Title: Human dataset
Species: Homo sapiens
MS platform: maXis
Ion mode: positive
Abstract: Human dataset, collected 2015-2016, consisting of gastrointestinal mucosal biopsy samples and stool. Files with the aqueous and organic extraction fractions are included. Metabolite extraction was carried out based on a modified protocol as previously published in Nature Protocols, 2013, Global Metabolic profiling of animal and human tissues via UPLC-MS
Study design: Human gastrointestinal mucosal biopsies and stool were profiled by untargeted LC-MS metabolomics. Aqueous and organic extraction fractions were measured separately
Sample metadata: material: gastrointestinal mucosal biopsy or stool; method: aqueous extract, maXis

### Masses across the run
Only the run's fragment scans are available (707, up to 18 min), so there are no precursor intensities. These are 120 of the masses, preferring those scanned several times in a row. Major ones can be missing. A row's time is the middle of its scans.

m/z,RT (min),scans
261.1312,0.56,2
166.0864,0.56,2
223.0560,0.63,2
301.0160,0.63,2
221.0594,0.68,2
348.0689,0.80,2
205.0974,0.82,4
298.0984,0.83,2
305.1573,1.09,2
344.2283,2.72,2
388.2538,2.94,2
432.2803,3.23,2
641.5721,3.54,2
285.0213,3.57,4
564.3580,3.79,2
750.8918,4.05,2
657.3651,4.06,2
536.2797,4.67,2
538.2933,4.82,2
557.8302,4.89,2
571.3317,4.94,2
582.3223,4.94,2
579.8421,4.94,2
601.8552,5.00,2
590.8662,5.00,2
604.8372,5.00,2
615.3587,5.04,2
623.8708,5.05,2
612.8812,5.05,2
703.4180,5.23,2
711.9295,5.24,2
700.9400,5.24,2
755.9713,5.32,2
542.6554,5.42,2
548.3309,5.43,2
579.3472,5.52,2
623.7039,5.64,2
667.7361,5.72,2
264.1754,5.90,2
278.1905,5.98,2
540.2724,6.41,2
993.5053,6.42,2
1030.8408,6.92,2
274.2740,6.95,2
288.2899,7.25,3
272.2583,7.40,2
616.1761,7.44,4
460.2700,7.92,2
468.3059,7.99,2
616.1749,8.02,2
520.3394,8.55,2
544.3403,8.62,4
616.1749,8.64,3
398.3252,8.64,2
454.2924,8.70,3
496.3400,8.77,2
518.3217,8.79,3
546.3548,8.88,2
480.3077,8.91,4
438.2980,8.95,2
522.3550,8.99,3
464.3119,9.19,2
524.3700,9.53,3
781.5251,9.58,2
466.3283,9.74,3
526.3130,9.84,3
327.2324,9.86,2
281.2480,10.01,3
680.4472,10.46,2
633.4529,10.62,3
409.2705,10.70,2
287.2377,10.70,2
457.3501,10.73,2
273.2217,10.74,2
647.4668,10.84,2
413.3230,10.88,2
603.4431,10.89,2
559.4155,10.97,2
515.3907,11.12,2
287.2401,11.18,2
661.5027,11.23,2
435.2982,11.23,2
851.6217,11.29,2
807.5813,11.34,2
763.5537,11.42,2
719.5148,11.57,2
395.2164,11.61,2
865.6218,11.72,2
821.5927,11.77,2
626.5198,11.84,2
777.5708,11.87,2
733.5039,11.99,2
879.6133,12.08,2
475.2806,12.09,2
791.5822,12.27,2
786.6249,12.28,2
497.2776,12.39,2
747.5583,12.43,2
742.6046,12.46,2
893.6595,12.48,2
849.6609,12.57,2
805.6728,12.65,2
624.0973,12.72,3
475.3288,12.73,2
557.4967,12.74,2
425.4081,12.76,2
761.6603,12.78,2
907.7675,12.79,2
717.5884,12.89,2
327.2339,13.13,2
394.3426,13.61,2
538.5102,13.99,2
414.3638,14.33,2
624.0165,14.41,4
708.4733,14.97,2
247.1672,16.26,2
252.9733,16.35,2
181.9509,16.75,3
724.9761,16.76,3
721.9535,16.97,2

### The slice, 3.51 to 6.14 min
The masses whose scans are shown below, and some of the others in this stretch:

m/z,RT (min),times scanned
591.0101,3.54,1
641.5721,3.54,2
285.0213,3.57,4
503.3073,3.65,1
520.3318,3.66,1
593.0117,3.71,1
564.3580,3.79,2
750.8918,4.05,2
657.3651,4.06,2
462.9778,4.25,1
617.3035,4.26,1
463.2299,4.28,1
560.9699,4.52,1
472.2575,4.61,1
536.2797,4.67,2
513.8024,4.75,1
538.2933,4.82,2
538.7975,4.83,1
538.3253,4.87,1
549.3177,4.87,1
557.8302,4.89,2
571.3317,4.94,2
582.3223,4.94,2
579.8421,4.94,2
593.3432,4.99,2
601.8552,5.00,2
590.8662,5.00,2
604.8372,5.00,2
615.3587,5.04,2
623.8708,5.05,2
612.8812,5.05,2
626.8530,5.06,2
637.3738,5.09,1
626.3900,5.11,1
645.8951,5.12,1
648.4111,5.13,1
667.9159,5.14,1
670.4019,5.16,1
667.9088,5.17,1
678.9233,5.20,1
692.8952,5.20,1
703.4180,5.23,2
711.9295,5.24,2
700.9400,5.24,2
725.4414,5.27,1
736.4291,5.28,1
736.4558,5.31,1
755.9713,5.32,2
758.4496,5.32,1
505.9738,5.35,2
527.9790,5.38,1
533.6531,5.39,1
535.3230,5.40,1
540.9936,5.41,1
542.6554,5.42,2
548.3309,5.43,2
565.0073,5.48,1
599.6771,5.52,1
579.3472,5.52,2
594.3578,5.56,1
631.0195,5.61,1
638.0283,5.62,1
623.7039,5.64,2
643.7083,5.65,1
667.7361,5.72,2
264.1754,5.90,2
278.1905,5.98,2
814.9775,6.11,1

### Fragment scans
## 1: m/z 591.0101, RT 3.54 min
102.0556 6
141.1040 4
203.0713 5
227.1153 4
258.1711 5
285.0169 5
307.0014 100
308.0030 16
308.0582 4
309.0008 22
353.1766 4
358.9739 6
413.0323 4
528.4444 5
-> The ion is C20H18Cl2N8NaO4S2+. This scan alone may not settle the call. (p = 0.93).
Peaks: 102.0556 C4H8NO2+

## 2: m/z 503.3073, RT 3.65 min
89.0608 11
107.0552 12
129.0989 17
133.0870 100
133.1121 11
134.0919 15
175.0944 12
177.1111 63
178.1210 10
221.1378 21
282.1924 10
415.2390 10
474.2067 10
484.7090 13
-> The ion is C22H47O12+. This scan alone may not settle the call.

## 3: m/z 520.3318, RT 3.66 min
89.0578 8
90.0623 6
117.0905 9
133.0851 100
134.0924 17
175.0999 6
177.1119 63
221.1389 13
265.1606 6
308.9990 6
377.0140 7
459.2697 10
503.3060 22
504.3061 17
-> [M+NH4]+ of C22H46O12, probably undecaethylene glycol, OCCOCCOCCOCCOCCOCCOCCOCCOCCOCCOCCO. (p = 0.84).
Peaks: 117.0905 C6H13O2+; 133.0851 C6H13O3+ (*CCOCCOCCO); 177.1119 C8H17O4+ (*CCOCCOCCOCCO); 221.1389 C10H21O5+ (*CCOCCOCCOCCOCCO); 503.3060 C22H47O12+ (NH3 lost)
Possible structures for C22H46O12 [M+NH4]+ (probability): undecaethylene glycol, OCCOCCOCCOCCOCCOCCOCCOCCOCCOCCOCCO, p=0.84; CCOC(O)COCCOCCOCCOCCOCCOCCOCCOCCOCCO, p=0.05; not listed, p=0.11

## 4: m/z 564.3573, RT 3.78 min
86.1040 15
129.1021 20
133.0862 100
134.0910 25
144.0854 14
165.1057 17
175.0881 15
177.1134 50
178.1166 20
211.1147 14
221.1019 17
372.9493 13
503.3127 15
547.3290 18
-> Tentative composition C24H54NO13+.

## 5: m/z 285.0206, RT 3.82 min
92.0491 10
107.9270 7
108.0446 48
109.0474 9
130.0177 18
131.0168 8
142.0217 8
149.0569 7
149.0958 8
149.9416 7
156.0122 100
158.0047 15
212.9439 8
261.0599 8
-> Tentatively Sulfaclozine, Nc1ccc(S(=O)(=O)Nc2cncc(Cl)n2)cc1 (C10H9ClN4O2S, [M+H]+). (p = 0.56). Class: Benzene and substituted derivatives.
Peaks: 92.0491 C6H6N+ (C4H4ClN3O2S lost); 108.0446 C6H6NO+ (C4H4ClN3OS lost); 131.0168 C5H7O2S+ (C5H3ClN4 lost); 149.9416 C3HClNO2S+ (C7H9N3 lost); 156.0122 C6H6NO2S+ (C4H4ClN3 lost)
Possible structures for C10H9ClN4O2S [M+H]+ (probability): Sulfaclozine, Nc1ccc(S(=O)(=O)Nc2cncc(Cl)n2)cc1, p=0.56; Sulfachloropyridazine, Nc1ccc(S(=O)(=O)Nc2ccc(Cl)nn2)cc1, p=0.37; sulfachlorpyrazine, Nc1ccc(S(=O)(=O)Nc2cnc(Cl)cn2)cc1, p=0.03; not listed, p=0.04

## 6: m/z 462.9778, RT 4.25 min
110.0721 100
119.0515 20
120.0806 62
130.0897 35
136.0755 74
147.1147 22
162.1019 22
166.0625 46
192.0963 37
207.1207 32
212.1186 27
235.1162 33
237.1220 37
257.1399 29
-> Fragments with one fitting formula: 120.0806 C8H10N+. Possible markers: 120.0806 (phenylalanine immonium).

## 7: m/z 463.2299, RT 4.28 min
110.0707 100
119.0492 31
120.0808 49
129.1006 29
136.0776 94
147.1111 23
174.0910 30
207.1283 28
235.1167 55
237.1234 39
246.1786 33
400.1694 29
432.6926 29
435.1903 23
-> Fragments with one fitting formula: 147.1111 C6H15N2O2+, 120.0808 C8H10N+. Possible markers: 120.0808 (phenylalanine immonium).

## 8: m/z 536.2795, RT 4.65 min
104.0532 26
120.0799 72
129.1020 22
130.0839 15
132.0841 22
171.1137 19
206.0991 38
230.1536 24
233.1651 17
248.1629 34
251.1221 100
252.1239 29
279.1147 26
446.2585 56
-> Tentative composition C28H42NO9+. This spectrum alone may not be enough to confirm it. Much of the strong signal is not assigned to this ion.

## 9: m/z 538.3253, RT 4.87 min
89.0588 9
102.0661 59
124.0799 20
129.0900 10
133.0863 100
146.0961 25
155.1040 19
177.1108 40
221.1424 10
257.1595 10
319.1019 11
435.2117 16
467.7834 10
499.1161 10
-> Fragments with one fitting formula: 146.0961 C10H12N+, 89.0588 C4H9O2+.

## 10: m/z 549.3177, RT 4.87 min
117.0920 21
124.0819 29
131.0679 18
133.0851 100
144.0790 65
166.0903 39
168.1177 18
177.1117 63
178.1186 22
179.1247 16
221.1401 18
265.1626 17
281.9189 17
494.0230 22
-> Fragments with one fitting formula: 117.0920 C6H13O2+.

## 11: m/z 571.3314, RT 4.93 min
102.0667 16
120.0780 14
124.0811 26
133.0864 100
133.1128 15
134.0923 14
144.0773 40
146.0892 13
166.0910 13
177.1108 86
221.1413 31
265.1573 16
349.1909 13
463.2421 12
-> Tentative composition C26H51O13+. This scan alone may not settle the call. (p = 0.78).
Peaks: 133.0864 C6H13O3+; 177.1108 C8H17O4+; 265.1573 C19H21O+

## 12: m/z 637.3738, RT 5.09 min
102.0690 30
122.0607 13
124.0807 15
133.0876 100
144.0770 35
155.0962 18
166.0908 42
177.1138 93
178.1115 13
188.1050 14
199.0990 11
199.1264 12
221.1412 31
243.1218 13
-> Fragments with one fitting formula: 122.0607 C7H8NO+.

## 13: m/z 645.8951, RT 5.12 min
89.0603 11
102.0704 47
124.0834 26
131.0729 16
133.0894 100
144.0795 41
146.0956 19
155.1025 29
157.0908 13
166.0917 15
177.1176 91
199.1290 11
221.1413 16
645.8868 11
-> Fragments with one fitting formula: 89.0603 C4H9O2+.

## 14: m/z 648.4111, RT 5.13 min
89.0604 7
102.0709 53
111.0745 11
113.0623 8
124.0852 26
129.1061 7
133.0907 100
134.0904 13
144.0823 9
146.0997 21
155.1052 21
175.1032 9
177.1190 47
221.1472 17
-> Fragments with one fitting formula: 89.0604 C4H9O2+.

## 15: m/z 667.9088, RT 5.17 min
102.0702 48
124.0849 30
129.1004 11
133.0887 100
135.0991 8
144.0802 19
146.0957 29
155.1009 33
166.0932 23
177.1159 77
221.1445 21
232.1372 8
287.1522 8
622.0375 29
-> Fragments with one fitting formula: 146.0957 C10H12N+, 144.0802 C10H10N+.

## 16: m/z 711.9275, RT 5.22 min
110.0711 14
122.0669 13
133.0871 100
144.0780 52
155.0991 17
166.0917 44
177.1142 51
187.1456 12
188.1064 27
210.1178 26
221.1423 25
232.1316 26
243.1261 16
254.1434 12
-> No annotation.

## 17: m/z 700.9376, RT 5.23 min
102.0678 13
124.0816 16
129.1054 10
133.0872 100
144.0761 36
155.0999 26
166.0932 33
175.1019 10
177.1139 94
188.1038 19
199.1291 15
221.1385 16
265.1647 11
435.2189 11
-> No confident match or formula.

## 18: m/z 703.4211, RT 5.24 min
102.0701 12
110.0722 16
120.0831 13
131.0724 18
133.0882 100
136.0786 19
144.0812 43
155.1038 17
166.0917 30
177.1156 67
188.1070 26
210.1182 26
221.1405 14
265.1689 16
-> Fragments with one fitting formula: 144.0812 C10H10N+.

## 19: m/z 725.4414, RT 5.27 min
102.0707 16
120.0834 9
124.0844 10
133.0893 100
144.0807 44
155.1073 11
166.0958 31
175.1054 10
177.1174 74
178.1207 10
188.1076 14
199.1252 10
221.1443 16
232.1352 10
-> Fragments with one fitting formula: 155.1073 C9H15O2+, 144.0807 C10H10N+.

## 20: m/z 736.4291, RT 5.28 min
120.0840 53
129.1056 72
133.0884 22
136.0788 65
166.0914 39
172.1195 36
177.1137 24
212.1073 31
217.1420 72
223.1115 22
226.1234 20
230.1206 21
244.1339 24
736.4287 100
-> Unknown.

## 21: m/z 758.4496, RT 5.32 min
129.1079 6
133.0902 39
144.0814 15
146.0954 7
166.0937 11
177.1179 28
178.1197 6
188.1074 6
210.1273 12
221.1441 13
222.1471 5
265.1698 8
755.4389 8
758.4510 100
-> Fragments with one fitting formula: 144.0814 C10H10N+.

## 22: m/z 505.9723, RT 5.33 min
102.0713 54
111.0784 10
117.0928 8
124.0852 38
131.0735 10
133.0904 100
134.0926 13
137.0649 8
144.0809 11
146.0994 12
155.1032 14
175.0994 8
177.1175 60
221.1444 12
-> Fragments with one fitting formula: 144.0809 C10H10N+.

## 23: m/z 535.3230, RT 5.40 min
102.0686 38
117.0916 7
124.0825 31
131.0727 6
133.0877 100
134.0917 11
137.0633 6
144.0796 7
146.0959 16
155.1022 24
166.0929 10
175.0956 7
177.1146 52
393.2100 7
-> Fragments with one fitting formula: 146.0959 C10H12N+, 117.0916 C6H13O2+.

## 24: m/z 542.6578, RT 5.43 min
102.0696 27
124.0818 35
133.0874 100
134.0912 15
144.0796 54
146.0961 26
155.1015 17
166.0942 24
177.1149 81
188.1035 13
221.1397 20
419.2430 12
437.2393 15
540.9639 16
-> Fragments with one fitting formula: 146.0961 C10H12N+.

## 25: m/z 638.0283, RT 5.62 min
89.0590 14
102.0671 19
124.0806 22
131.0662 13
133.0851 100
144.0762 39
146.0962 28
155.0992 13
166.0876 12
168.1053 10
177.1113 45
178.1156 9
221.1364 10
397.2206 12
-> Fragments with one fitting formula: 146.0962 C10H12N+, 89.0590 C4H9O2+.

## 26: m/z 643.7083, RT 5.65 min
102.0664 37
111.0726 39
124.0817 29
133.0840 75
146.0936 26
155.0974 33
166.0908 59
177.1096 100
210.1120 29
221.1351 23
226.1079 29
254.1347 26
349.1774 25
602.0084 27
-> No confident match or formula.

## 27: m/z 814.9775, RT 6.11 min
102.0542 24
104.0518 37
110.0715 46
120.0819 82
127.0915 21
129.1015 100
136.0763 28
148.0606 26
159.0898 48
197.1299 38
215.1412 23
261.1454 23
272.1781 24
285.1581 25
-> Fragments with one fitting formula: 136.0763 C8H10NO+, 102.0542 C4H8NO2+. Possible markers: 136.0763 (tyrosine immonium).

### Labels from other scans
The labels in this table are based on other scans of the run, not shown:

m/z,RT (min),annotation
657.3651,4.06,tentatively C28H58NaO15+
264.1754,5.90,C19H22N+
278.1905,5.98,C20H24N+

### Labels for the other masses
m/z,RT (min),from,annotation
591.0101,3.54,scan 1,probably C20H18Cl2N8NaO4S2+
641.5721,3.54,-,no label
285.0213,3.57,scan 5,"tentatively Sulfaclozine, C10H9ClN4O2S [M+H]+, often an added standard"
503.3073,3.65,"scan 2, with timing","probably [M+H]+ of the molecule that gives 520.3318 (likely undecaethylene glycol), usually a lab contaminant"
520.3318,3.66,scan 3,"likely undecaethylene glycol, C22H46O12 [M+NH4]+, usually a lab contaminant"
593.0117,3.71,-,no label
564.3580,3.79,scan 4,tentatively C24H54NO13+
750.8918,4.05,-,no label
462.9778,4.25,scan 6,no label
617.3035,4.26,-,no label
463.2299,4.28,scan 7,no label
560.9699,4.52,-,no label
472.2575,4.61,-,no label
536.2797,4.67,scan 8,tentatively C28H42NO9+ (the spectrum may be mixed)
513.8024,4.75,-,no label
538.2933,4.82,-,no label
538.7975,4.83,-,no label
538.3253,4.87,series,"likely an ethoxylated polymer, one of a series 44.026 Da apart in neutral mass"
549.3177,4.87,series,"likely an ethoxylated polymer, one of a series 44.026 Da apart in neutral mass"
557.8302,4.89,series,"likely an ethoxylated polymer, one of a series 44.026 Da apart in neutral mass"
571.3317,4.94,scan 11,"tentatively C26H51O13+, in a PEG-type series, so probably a contaminant"
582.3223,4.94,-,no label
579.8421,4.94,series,"likely an ethoxylated polymer, one of a series 44.026 Da apart in neutral mass"
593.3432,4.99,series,"likely an ethoxylated polymer, one of a series 44.026 Da apart in neutral mass"
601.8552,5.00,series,"likely an ethoxylated polymer, one of a series 44.026 Da apart in neutral mass"
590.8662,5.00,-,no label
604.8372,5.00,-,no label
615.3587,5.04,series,"likely an ethoxylated polymer, one of a series 44.026 Da apart in neutral mass"
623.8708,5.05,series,"likely an ethoxylated polymer, one of a series 44.026 Da apart in neutral mass"
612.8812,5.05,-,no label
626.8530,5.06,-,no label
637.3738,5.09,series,"likely an ethoxylated polymer, one of a series 44.026 Da apart in neutral mass"
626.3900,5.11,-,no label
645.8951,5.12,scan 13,no label
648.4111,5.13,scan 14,no label
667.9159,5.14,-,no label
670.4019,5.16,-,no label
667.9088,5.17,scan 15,no label
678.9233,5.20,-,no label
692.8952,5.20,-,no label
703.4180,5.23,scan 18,no label
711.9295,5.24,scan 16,no label
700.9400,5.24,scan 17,no label
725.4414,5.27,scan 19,no label
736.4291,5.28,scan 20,no label
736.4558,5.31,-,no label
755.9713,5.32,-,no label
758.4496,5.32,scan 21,no label
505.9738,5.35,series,"likely an ethoxylated polymer, one of a series 44.026 Da apart in neutral mass"
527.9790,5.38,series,"likely an ethoxylated polymer, one of a series 44.026 Da apart in neutral mass"
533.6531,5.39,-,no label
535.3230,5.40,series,"likely an ethoxylated polymer, one of a series 44.026 Da apart in neutral mass"
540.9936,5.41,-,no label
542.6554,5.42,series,"likely an ethoxylated polymer, one of a series 44.026 Da apart in neutral mass"
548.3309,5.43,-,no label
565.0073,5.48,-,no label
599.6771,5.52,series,"likely an ethoxylated polymer, one of a series 44.026 Da apart in neutral mass"
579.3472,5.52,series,"likely an ethoxylated polymer, one of a series 44.026 Da apart in neutral mass"
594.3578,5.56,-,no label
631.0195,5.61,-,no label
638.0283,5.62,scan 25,no label
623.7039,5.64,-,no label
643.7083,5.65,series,"likely an ethoxylated polymer, one of a series 44.026 Da apart in neutral mass"
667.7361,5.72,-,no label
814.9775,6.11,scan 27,no label

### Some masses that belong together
- At 3.66 min, 2 masses probably come from one molecule, likely undecaethylene glycol (C22H46O12), usually a lab contaminant: 520.3318 [M+NH4]+ and 503.3073 [M+H]+.